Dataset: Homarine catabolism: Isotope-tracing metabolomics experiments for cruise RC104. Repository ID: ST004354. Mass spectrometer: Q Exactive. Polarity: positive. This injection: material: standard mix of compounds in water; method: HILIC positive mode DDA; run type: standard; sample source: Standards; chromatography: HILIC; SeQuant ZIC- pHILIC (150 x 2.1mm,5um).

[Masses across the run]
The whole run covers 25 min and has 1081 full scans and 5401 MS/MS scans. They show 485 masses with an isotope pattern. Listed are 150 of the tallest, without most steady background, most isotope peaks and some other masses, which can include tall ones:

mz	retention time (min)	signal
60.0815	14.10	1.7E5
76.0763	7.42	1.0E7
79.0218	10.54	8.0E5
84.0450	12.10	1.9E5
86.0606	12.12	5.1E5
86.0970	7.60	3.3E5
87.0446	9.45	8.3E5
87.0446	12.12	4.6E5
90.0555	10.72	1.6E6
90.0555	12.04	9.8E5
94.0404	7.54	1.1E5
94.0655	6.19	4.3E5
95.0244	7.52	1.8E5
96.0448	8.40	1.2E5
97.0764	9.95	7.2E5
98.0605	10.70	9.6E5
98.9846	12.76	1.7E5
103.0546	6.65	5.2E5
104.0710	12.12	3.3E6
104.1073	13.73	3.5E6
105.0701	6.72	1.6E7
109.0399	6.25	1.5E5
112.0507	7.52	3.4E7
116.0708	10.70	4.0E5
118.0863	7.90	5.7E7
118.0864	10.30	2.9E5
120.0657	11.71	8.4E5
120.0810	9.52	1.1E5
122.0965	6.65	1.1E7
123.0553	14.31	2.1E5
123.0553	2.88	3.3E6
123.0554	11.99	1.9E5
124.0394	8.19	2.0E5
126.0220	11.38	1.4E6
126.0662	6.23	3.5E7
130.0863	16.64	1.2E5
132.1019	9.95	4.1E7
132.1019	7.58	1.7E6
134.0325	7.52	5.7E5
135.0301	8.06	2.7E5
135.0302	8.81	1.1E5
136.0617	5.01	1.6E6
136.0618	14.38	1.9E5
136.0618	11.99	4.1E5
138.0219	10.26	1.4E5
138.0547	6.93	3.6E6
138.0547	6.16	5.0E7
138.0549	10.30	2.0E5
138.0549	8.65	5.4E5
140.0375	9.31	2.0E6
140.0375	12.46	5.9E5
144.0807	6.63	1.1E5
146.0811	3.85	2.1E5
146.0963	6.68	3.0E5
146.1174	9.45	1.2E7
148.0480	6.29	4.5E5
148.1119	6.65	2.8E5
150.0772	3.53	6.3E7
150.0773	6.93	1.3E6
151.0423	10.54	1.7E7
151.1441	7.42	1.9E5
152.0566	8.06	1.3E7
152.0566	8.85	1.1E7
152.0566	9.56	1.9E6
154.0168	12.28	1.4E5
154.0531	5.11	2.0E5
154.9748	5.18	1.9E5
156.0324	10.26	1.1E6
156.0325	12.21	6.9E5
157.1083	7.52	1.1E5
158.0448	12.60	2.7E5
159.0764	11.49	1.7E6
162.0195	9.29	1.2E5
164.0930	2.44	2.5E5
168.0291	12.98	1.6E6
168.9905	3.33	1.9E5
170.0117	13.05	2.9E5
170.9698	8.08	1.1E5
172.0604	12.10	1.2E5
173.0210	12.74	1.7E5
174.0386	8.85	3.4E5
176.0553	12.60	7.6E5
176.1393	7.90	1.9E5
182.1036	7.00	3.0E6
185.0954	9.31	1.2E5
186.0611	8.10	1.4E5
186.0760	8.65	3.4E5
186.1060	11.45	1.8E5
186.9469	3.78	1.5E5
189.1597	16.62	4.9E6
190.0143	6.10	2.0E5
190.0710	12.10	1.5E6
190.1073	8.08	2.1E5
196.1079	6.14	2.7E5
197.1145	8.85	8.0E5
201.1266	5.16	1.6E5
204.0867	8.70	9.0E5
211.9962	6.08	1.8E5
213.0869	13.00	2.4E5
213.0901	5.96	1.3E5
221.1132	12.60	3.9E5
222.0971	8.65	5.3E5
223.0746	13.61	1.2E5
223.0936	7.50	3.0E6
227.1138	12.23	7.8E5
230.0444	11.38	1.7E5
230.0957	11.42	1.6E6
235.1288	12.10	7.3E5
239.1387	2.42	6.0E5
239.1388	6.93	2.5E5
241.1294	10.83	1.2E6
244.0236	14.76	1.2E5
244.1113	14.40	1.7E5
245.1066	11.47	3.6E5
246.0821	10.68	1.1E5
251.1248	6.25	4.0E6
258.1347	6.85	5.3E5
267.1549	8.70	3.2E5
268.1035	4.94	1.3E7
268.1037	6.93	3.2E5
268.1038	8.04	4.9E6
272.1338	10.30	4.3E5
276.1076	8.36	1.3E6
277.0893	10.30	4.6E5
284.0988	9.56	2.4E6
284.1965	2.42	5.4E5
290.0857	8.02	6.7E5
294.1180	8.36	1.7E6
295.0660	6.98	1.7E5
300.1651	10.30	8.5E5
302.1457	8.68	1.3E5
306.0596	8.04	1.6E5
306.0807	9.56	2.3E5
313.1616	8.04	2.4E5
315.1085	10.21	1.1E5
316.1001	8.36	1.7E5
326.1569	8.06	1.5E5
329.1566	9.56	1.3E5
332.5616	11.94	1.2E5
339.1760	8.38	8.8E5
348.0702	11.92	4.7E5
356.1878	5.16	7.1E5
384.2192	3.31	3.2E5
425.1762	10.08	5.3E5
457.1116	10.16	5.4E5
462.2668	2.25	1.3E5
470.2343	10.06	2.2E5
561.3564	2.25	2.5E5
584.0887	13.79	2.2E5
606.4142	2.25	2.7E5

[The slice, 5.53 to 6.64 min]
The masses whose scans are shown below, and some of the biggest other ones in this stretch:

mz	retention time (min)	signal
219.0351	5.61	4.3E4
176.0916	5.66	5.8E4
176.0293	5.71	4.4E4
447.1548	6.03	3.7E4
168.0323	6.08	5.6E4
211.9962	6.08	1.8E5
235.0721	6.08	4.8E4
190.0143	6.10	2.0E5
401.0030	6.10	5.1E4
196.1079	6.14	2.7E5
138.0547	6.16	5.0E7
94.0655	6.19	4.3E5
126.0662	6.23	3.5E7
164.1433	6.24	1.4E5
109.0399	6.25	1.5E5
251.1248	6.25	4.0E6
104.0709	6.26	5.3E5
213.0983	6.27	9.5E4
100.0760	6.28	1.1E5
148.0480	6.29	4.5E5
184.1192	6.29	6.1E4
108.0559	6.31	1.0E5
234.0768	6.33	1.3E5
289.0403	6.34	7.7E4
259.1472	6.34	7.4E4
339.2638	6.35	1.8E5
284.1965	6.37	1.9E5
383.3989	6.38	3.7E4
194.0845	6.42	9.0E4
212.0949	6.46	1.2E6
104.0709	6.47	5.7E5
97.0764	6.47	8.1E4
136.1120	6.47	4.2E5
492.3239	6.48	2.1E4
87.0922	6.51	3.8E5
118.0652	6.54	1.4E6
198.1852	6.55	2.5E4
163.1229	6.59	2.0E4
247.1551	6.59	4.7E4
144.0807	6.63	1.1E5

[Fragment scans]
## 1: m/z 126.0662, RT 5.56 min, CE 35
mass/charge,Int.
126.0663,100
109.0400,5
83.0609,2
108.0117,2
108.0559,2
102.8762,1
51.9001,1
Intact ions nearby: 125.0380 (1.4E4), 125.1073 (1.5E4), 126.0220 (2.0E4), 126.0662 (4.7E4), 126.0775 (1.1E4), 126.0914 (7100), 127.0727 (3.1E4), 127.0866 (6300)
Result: [M+H]+ of C5H7N3O; a weak lead is 5-methylcytosine, Cc1cnc(=O)[nH]c1N or something close to it.
Candidates for C5H7N3O [M+H]+, with the chance of each: 5-methylcytosine, Cc1cnc(=O)[nH]c1N (0.41); 1-Methylcytosine, Cn1ccc(N)nc1=O (0.07); none of these (0.52)
Assigned peaks: 126.0663 C5H8N3O+ precursor; 109.0400 C5H5N2O+ loss of NH3; 108.0559 C5H6N3+ loss of H2O; 83.0609 C4H7N2+ loss of HNCO

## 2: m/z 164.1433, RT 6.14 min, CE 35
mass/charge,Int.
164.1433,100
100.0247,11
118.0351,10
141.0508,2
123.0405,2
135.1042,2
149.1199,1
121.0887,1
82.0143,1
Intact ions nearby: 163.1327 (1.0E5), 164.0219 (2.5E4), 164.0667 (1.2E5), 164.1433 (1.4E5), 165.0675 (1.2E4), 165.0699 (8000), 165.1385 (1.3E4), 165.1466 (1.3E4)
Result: Tentative composition C11H18N+. The spectrum may be mixed.

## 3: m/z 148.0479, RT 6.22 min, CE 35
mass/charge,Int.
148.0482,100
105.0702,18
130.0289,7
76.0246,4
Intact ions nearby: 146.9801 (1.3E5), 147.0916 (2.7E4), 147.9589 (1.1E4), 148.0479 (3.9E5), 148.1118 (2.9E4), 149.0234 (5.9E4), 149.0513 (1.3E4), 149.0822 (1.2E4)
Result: This mass peaks at the same time as that of scan 1, and together they fit one molecule, C5H7N3O, as [M+H]+ there and [M+Na]+ here. The ion is then C5H7N3NaO+.

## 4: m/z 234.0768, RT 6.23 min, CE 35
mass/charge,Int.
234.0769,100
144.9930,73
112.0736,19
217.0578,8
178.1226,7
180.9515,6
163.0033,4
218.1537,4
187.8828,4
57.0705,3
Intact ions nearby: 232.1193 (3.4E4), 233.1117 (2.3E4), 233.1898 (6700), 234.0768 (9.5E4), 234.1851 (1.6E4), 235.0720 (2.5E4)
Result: [M+Na]+ of C7H17NO4S; best candidate, uncertain: C[N+](C)(CCO)CCCS(=O)(=O)[O-].
Candidates for C7H17NO4S [M+Na]+, with the chance of each: C[N+](C)(CCO)CCCS(=O)(=O)[O-] (0.54); none of these (0.46)
Assigned peaks: 234.0769 C7H17NNaO4S+ precursor; 163.0033 C3H8NaO4S+ loss of C4H9N; 144.9930 C3H6NaO3S+ loss of C4H11NO; 112.0736 C4H11NNaO+ loss of C3H6O3S; 57.0705 C4H9+ loss of C3H8NNaO4S

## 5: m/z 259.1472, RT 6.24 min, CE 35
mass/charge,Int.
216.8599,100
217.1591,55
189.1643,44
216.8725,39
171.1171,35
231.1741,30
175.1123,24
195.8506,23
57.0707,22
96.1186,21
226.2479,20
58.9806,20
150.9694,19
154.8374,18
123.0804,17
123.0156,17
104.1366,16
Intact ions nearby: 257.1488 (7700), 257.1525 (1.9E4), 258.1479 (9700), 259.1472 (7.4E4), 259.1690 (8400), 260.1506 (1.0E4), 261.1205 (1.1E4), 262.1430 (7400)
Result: By mass alone: 171.1171 C13H15+, 123.0804 C8H11O+. No formula scored well. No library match.

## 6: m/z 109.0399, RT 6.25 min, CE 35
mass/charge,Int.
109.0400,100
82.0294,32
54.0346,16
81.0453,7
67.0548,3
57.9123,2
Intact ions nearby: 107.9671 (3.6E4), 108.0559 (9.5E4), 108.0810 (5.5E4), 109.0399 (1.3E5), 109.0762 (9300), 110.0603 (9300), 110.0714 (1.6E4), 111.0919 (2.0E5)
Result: This mass peaks at the same time as that of scan 1, and the two masses fit one molecule, C5H7N3O, as [M+H]+ there and [M+H-NH3]+ here. That would make the ion C5H5N2O+.
Assigned peaks: 109.0400 C5H5N2O+ precursor; 82.0294 C4H4NO+ loss of HCN; 81.0453 C4H5N2+ loss of CO; 54.0346 C3H4N+ loss of C2HNO

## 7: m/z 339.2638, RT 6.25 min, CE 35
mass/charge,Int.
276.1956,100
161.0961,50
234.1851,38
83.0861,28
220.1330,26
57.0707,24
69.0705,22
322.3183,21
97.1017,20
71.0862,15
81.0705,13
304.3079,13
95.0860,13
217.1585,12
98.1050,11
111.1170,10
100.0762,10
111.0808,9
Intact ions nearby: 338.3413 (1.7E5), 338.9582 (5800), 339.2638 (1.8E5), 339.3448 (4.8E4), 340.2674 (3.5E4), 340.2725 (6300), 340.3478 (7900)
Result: By mass alone: 161.0961 C11H13O+, 111.1170 C8H15+, 111.0808 C7H11O+, 100.0762 C5H10NO+, 97.1017 C7H13+, 95.0860 C7H11+, 83.0861 C6H11+, 81.0705 C6H9+. No formula scored well. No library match.

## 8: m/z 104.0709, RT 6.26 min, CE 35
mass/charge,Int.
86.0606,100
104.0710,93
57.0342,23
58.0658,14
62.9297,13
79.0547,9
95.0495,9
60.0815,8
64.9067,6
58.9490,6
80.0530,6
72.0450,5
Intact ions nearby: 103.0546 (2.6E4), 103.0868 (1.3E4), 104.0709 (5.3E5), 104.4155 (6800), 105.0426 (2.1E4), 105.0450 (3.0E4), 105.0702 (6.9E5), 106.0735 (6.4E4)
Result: [M+H]+ of C4H9NO2, probably 3-aminoisobutanoic acid, CC(CN)C(=O)O.
Candidates for C4H9NO2 [M+H]+, with the chance of each: 3-aminoisobutanoic acid, CC(CN)C(=O)O (0.77); none of these (0.23)
Assigned peaks: 104.0710 C4H10NO2+ precursor; 86.0606 C4H8NO+ loss of H2O; 72.0450 C3H6NO+ loss of CH4O; 60.0815 C3H10N+ loss of CO2; 58.0658 C3H8N+ loss of CH2O2; 57.0342 C3H5O+ loss of CH5NO

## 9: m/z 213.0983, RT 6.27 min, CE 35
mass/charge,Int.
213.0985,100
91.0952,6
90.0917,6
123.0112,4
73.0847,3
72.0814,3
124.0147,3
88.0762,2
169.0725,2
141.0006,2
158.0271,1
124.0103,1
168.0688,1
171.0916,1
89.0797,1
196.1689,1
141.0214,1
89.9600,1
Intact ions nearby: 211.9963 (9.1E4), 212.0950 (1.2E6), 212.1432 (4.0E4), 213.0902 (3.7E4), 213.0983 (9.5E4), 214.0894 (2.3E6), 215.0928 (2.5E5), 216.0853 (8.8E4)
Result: The ion is C7H18NO4S+. What was isolated is the M+1 isotope of that ion.

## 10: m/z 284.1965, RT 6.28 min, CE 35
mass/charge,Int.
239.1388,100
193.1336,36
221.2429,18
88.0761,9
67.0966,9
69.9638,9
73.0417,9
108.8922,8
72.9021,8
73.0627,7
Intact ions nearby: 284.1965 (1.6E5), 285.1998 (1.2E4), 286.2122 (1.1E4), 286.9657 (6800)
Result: Tentative composition C14H26N3O3+. This scan alone may not settle the call.
Assigned peaks: 239.1388 C12H19N2O3+ loss of C2H7N; 193.1336 C11H17N2O+ loss of C3H9NO2; 88.0761 C4H10NO+ loss of C10H16N2O2

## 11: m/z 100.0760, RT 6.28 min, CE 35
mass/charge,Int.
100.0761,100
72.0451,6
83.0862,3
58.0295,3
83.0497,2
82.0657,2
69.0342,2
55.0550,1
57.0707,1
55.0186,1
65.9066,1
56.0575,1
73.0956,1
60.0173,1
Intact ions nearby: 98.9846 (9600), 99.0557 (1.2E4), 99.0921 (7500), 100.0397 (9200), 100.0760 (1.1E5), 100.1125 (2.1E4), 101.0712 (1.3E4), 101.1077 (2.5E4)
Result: Ion C5H10NO+, likely [M+H]+ of C5H9NO; structure open.
Candidates for C5H9NO [M+H]+, with the chance of each: Butyl isocyanate, CCCCN=C=O (0.16); 4-ethylazetidin-2-one, CCC1CC(=O)N1 (0.07); none of these (0.77)
Assigned peaks: 100.0761 C5H10NO+ precursor; 83.0497 C5H7O+ loss of NH3; 82.0657 C5H8N+ loss of H2O; 72.0451 C3H6NO+ loss of C2H4; 69.0342 C4H5O+ loss of CH5N; 58.0295 C2H4NO+ loss of C3H6; 57.0707 C4H9+ loss of HNCO; 55.0550 C4H7+ loss of CH3NO; 55.0186 C3H3O+ loss of C2H7N

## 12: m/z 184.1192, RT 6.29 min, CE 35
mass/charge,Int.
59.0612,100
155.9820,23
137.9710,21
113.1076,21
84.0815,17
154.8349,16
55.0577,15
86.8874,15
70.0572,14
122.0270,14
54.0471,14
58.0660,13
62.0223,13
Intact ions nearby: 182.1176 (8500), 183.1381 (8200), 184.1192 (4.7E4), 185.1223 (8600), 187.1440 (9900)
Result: By mass alone: 113.1076 C6H13N2+. No formula scored well. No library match.

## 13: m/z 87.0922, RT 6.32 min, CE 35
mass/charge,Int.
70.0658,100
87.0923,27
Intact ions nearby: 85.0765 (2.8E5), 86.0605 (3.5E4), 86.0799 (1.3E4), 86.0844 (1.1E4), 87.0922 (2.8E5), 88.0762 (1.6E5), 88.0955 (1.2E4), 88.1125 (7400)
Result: Ion C4H11N2+, likely [M+H]+ of C4H10N2; structure open.
Candidates for C4H10N2 [M+H]+, with the chance of each: 2-methylprop-1-ene-1,1-diamine, CC(C)=C(N)N (0.11); 1-imino-2-methylpropan-2-amine, CC(C)(N)C=N (0.04); but-3-ene-1,1-diamine, C=CCC(N)N (0.04); 2-(methylideneamino)propan-2-amine, C=NC(C)(C)N (0.04); pyrrolidin-3-amine, NC1CCNC1 (0.03); none of these (0.74)
Assigned peaks: 87.0923 C4H11N2+ precursor; 70.0658 C4H8N+ loss of NH3

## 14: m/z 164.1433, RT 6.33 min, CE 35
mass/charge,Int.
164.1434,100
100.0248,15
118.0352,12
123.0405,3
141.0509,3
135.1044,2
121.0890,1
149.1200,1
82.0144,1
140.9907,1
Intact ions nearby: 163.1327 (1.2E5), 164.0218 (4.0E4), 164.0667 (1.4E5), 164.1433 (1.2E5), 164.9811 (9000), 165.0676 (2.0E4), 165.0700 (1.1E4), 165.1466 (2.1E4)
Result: Tentative composition C11H18N+. The spectrum may be mixed.

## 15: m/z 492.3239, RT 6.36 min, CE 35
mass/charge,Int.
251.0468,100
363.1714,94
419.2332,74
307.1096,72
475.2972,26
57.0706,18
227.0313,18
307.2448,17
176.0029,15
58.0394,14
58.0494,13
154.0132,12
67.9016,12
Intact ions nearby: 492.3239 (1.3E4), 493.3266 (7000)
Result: Ion C28H47NO4P+, likely [M+NH4]+ of C28H43O4P; structure open.

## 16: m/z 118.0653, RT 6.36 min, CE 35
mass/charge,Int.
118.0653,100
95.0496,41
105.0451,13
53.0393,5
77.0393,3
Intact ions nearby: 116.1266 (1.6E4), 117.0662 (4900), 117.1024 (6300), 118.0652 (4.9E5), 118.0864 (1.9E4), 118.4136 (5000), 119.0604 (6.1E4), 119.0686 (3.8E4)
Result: Tentative composition C8H8N+.

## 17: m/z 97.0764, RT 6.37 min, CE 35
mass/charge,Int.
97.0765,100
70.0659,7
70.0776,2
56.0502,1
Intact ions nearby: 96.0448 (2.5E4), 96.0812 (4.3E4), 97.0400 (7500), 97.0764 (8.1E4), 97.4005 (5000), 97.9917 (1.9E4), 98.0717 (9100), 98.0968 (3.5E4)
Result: Tentative composition C5H9N2+.
Assigned peaks: 97.0765 C5H9N2+ precursor; 70.0659 C4H8N+ loss of HCN; 56.0502 C3H6N+ loss of C2H3N

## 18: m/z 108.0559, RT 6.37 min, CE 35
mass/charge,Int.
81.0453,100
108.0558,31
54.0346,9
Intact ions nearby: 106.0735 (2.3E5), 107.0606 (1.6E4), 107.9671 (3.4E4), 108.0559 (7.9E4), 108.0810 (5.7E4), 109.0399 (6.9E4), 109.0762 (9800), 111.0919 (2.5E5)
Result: Ion C5H6N3+, likely [M+H]+ of C5H5N3; structure open.
Candidates for C5H5N3 [M+H]+, with the chance of each: 2-(1H-imidazol-5-yl)acetonitrile, N#CCc1cnc[nH]1 (0.41); none of these (0.59)
Assigned peaks: 108.0558 C5H6N3+ precursor; 81.0453 C4H5N2+ loss of HCN; 54.0346 C3H4N+ loss of C2H2N2

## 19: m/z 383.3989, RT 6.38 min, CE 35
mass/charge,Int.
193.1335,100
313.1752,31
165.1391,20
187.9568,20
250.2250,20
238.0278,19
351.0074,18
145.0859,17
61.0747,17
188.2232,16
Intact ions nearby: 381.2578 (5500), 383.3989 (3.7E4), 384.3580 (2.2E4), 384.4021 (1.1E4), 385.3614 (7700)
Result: By mass alone: 165.1391 C10H17N2+, 145.0859 C7H13O3+. No formula scored well. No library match.

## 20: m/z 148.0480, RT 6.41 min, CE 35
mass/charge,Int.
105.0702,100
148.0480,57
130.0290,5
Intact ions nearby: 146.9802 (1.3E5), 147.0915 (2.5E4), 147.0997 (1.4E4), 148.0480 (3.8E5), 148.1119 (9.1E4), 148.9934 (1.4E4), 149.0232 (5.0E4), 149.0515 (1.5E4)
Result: This mass peaks at the same time as that of scan 1, and together they fit one molecule, C5H7N3O, as [M+H]+ there and [M+Na]+ here. The ion is then C5H7N3NaO+.

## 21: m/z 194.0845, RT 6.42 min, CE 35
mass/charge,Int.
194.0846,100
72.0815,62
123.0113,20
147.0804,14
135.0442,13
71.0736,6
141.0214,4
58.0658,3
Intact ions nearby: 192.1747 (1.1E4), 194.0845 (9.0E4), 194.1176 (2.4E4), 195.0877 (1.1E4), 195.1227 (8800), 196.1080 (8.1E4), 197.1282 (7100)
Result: Tentative composition C7H16NO3S+.
Assigned peaks: 194.0846 C7H16NO3S+ precursor; 123.0113 C3H7O3S+ loss of C4H9N; 72.0815 C4H10N+ loss of C3H6O3S; 58.0658 C3H8N+ loss of C4H8O3S

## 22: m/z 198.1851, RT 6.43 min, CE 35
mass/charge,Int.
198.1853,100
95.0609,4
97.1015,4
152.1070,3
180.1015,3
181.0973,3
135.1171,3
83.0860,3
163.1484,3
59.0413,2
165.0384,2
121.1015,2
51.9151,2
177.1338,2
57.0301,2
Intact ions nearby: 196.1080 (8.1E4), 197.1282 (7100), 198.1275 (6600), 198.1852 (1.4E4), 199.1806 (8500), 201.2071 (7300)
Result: Tentative composition C12H24NO+.

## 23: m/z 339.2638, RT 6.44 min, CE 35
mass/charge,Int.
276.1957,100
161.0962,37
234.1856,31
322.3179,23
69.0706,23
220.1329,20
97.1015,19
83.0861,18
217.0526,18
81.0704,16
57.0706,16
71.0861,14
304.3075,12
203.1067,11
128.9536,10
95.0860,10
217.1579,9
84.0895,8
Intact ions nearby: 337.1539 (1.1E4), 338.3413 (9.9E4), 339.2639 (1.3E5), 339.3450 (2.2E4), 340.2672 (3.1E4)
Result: Ranked ion formulas (unconfirmed): C19H35N2O3+, score 0.52. The first would be C19H34N2O3 as [M+H]+. Under C19H35N2O3+: peaks explained: 276.1957 C17H26NO2+, 234.1856 C15H24NO+, 161.0962 C11H13O+, 97.1015 C7H13+, 95.0860 C7H11+, 83.0861 C6H11+, 81.0704 C6H9+, 71.0861 C5H11+, 69.0706 C5H9+, 57.0706 C4H9+. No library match.

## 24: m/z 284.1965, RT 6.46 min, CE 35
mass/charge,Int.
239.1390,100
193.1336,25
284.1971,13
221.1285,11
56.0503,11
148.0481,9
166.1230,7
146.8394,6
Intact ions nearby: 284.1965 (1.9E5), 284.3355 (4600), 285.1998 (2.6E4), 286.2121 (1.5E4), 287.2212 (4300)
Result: Tentative composition C14H26N3O3+. This scan alone may not settle the call.
Assigned peaks: 284.1971 C14H26N3O3+ precursor; 239.1390 C12H19N2O3+ loss of C2H7N; 221.1285 C12H17N2O2+; 193.1336 C11H17N2O+ loss of C3H9NO2; 166.1230 C10H16NO+ loss of C4H10N2O2; 56.0503 C3H6N+

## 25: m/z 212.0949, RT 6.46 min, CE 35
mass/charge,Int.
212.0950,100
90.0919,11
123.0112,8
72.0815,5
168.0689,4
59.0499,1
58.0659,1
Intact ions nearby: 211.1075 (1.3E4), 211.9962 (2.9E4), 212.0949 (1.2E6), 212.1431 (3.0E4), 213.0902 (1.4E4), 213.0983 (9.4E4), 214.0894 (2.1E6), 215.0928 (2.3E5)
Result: The ion is C7H18NO4S+.
Assigned peaks: 212.0950 C7H18NO4S+ precursor; 168.0689 C5H14NO3S+ loss of C2H4O; 123.0112 C3H7O3S+ loss of C4H11NO; 90.0919 C4H12NO+ loss of C3H6O3S; 72.0815 C4H10N+ loss of C3H8O4S; 59.0499 C3H7O+ loss of C4H11NO3S; 58.0659 C3H8N+ loss of C4H10O4S

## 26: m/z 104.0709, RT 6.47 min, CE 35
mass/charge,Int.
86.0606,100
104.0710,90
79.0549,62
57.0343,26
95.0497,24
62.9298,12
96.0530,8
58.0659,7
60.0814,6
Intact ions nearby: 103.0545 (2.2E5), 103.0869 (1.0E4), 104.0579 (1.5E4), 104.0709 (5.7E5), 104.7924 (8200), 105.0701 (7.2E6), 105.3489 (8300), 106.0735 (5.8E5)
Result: [M+H]+ of C4H9NO2, probably 3-aminoisobutanoic acid, CC(CN)C(=O)O. This scan alone may not settle the call.
Candidates for C4H9NO2 [M+H]+, with the chance of each: 3-aminoisobutanoic acid, CC(CN)C(=O)O (0.74); none of these (0.26)
Assigned peaks: 104.0710 C4H10NO2+ precursor; 86.0606 C4H8NO+ loss of H2O; 60.0814 C3H10N+ loss of CO2; 58.0659 C3H8N+ loss of CH2O2; 57.0343 C3H5O+ loss of CH5NO

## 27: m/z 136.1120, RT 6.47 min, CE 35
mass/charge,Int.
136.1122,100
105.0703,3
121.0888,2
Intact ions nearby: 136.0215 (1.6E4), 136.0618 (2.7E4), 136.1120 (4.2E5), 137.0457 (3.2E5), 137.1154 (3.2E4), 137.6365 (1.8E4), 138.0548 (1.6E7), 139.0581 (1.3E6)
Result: The ion is C9H14N+. This scan alone may not settle the call.
Assigned peaks: 136.1122 C9H14N+ precursor; 121.0888 C8H11N+•; 105.0703 C8H9+ loss of CH5N

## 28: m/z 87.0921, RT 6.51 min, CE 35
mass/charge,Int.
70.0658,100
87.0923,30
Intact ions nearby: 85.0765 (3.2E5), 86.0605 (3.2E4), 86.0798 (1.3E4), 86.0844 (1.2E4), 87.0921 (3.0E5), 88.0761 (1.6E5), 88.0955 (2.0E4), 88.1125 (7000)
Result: Ion C4H11N2+, likely [M+H]+ of C4H10N2; structure open.
Candidates for C4H10N2 [M+H]+, with the chance of each: 2-methylprop-1-ene-1,1-diamine, CC(C)=C(N)N (0.11); 1-imino-2-methylpropan-2-amine, CC(C)(N)C=N (0.04); but-3-ene-1,1-diamine, C=CCC(N)N (0.04); 2-(methylideneamino)propan-2-amine, C=NC(C)(C)N (0.04); pyrrolidin-3-amine, NC1CCNC1 (0.03); none of these (0.74)
Assigned peaks: 87.0923 C4H11N2+ precursor; 70.0658 C4H8N+ loss of NH3

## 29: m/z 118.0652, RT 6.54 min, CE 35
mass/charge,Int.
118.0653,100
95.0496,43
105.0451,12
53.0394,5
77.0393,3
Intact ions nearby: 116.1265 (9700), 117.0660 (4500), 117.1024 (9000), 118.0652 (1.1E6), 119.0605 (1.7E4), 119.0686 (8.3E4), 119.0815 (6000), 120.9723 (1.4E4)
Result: Tentative composition C8H8N+.

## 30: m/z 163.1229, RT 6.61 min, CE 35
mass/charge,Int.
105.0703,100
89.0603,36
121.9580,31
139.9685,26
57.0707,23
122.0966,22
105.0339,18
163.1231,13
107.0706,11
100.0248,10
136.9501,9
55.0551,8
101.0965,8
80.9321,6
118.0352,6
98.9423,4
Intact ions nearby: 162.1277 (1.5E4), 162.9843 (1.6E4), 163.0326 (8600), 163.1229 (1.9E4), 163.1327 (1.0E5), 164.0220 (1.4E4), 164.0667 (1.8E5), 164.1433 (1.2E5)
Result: Tentative composition C10H15N2+. The spectrum may be mixed.
Assigned peaks: 163.1231 C10H15N2+ precursor; 122.0966 C8H12N+ loss of C2H3N; 105.0703 C8H9+ loss of C2H6N2; 57.0707 C4H9+ loss of C6H6N2; 55.0551 C4H7+ loss of C6H8N2

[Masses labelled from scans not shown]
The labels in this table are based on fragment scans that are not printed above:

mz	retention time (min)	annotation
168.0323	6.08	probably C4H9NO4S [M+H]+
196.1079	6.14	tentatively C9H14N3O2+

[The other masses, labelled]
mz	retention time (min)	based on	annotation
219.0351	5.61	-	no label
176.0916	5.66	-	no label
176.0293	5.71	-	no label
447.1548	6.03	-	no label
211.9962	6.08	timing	probably [M+2Na-H]+ of the molecule that gives 168.0323 (C4H9NO4S)
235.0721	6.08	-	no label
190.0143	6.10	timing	probably [M+Na]+ of the molecule that gives 168.0323 (C4H9NO4S)
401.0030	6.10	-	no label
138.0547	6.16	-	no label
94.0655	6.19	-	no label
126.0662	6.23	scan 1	tentatively 5-methylcytosine or an isomer, C5H7N3O [M+H]+
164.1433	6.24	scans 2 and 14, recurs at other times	tentatively C11H18N+ (the spectrum may be mixed) (perhaps background, or a peak's tail)
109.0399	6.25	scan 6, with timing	probably [M+H-NH3]+ of the molecule that gives 126.0662 (tentatively 5-methylcytosine or an isomer)
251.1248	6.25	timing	probably [2M+H]+ of the molecule that gives 126.0662 (tentatively 5-methylcytosine or an isomer)
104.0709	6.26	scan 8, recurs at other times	likely 3-aminoisobutanoic acid, C4H9NO2 [M+H]+ (perhaps background, or a peak's tail)
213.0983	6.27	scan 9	perhaps an isotope peak of C7H18NO4S+
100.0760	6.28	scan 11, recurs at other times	probably C5H9NO [M+H]+ (perhaps background, or a peak's tail)
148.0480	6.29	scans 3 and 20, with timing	probably [M+Na]+ of the molecule that gives 126.0662 (tentatively 5-methylcytosine or an isomer)
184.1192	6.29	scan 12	no label
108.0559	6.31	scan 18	probably C5H5N3 [M+H]+
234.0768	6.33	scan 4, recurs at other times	tentatively C[N+](C)(CCO)CCCS(=O)(=O)[O-], C7H17NO4S [M+Na]+, usually a lab contaminant (perhaps background, or a peak's tail)
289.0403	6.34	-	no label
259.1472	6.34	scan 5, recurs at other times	no label (perhaps background, or a peak's tail)
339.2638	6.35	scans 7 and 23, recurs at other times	no label (perhaps background, or a peak's tail)
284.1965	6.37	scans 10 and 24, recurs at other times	tentatively C14H26N3O3+ (perhaps background, or a peak's tail)
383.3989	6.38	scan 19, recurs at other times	no label (perhaps background, or a peak's tail)
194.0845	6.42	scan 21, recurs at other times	tentatively C7H16NO3S+ (perhaps background, or a peak's tail)
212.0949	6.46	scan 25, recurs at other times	C7H18NO4S+ (perhaps background, or a peak's tail)
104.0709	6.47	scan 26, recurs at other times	likely 3-aminoisobutanoic acid, C4H9NO2 [M+H]+ (perhaps background, or a peak's tail)
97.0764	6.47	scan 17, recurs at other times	tentatively C5H9N2+ (perhaps background, or a peak's tail)
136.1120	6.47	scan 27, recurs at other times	probably C9H14N+ (perhaps background, or a peak's tail)
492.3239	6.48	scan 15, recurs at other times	probably C28H43O4P [M+NH4]+ (perhaps background, or a peak's tail)
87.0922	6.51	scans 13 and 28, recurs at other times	probably C4H10N2 [M+H]+ (perhaps background, or a peak's tail)
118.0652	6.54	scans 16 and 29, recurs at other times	tentatively C8H8N+ (perhaps background, or a peak's tail)
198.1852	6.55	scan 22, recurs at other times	tentatively C12H24NO+ (perhaps background, or a peak's tail)
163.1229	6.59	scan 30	tentatively C10H15N2+ (the spectrum may be mixed)
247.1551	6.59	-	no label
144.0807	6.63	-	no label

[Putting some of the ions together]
- At 6.08 min, 3 masses probably come from one molecule, C4H9NO4S: 168.0323 [M+H]+, 190.0143 [M+Na]+ and 211.9962 [M+2Na-H]+.
- At 6.23 min, 4 masses probably come from one molecule, tentatively 5-methylcytosine or an isomer (C5H7N3O): 126.0662 [M+H]+, 148.0480 [M+Na]+, 251.1248 [2M+H]+ and 109.0399 [M+H-NH3]+.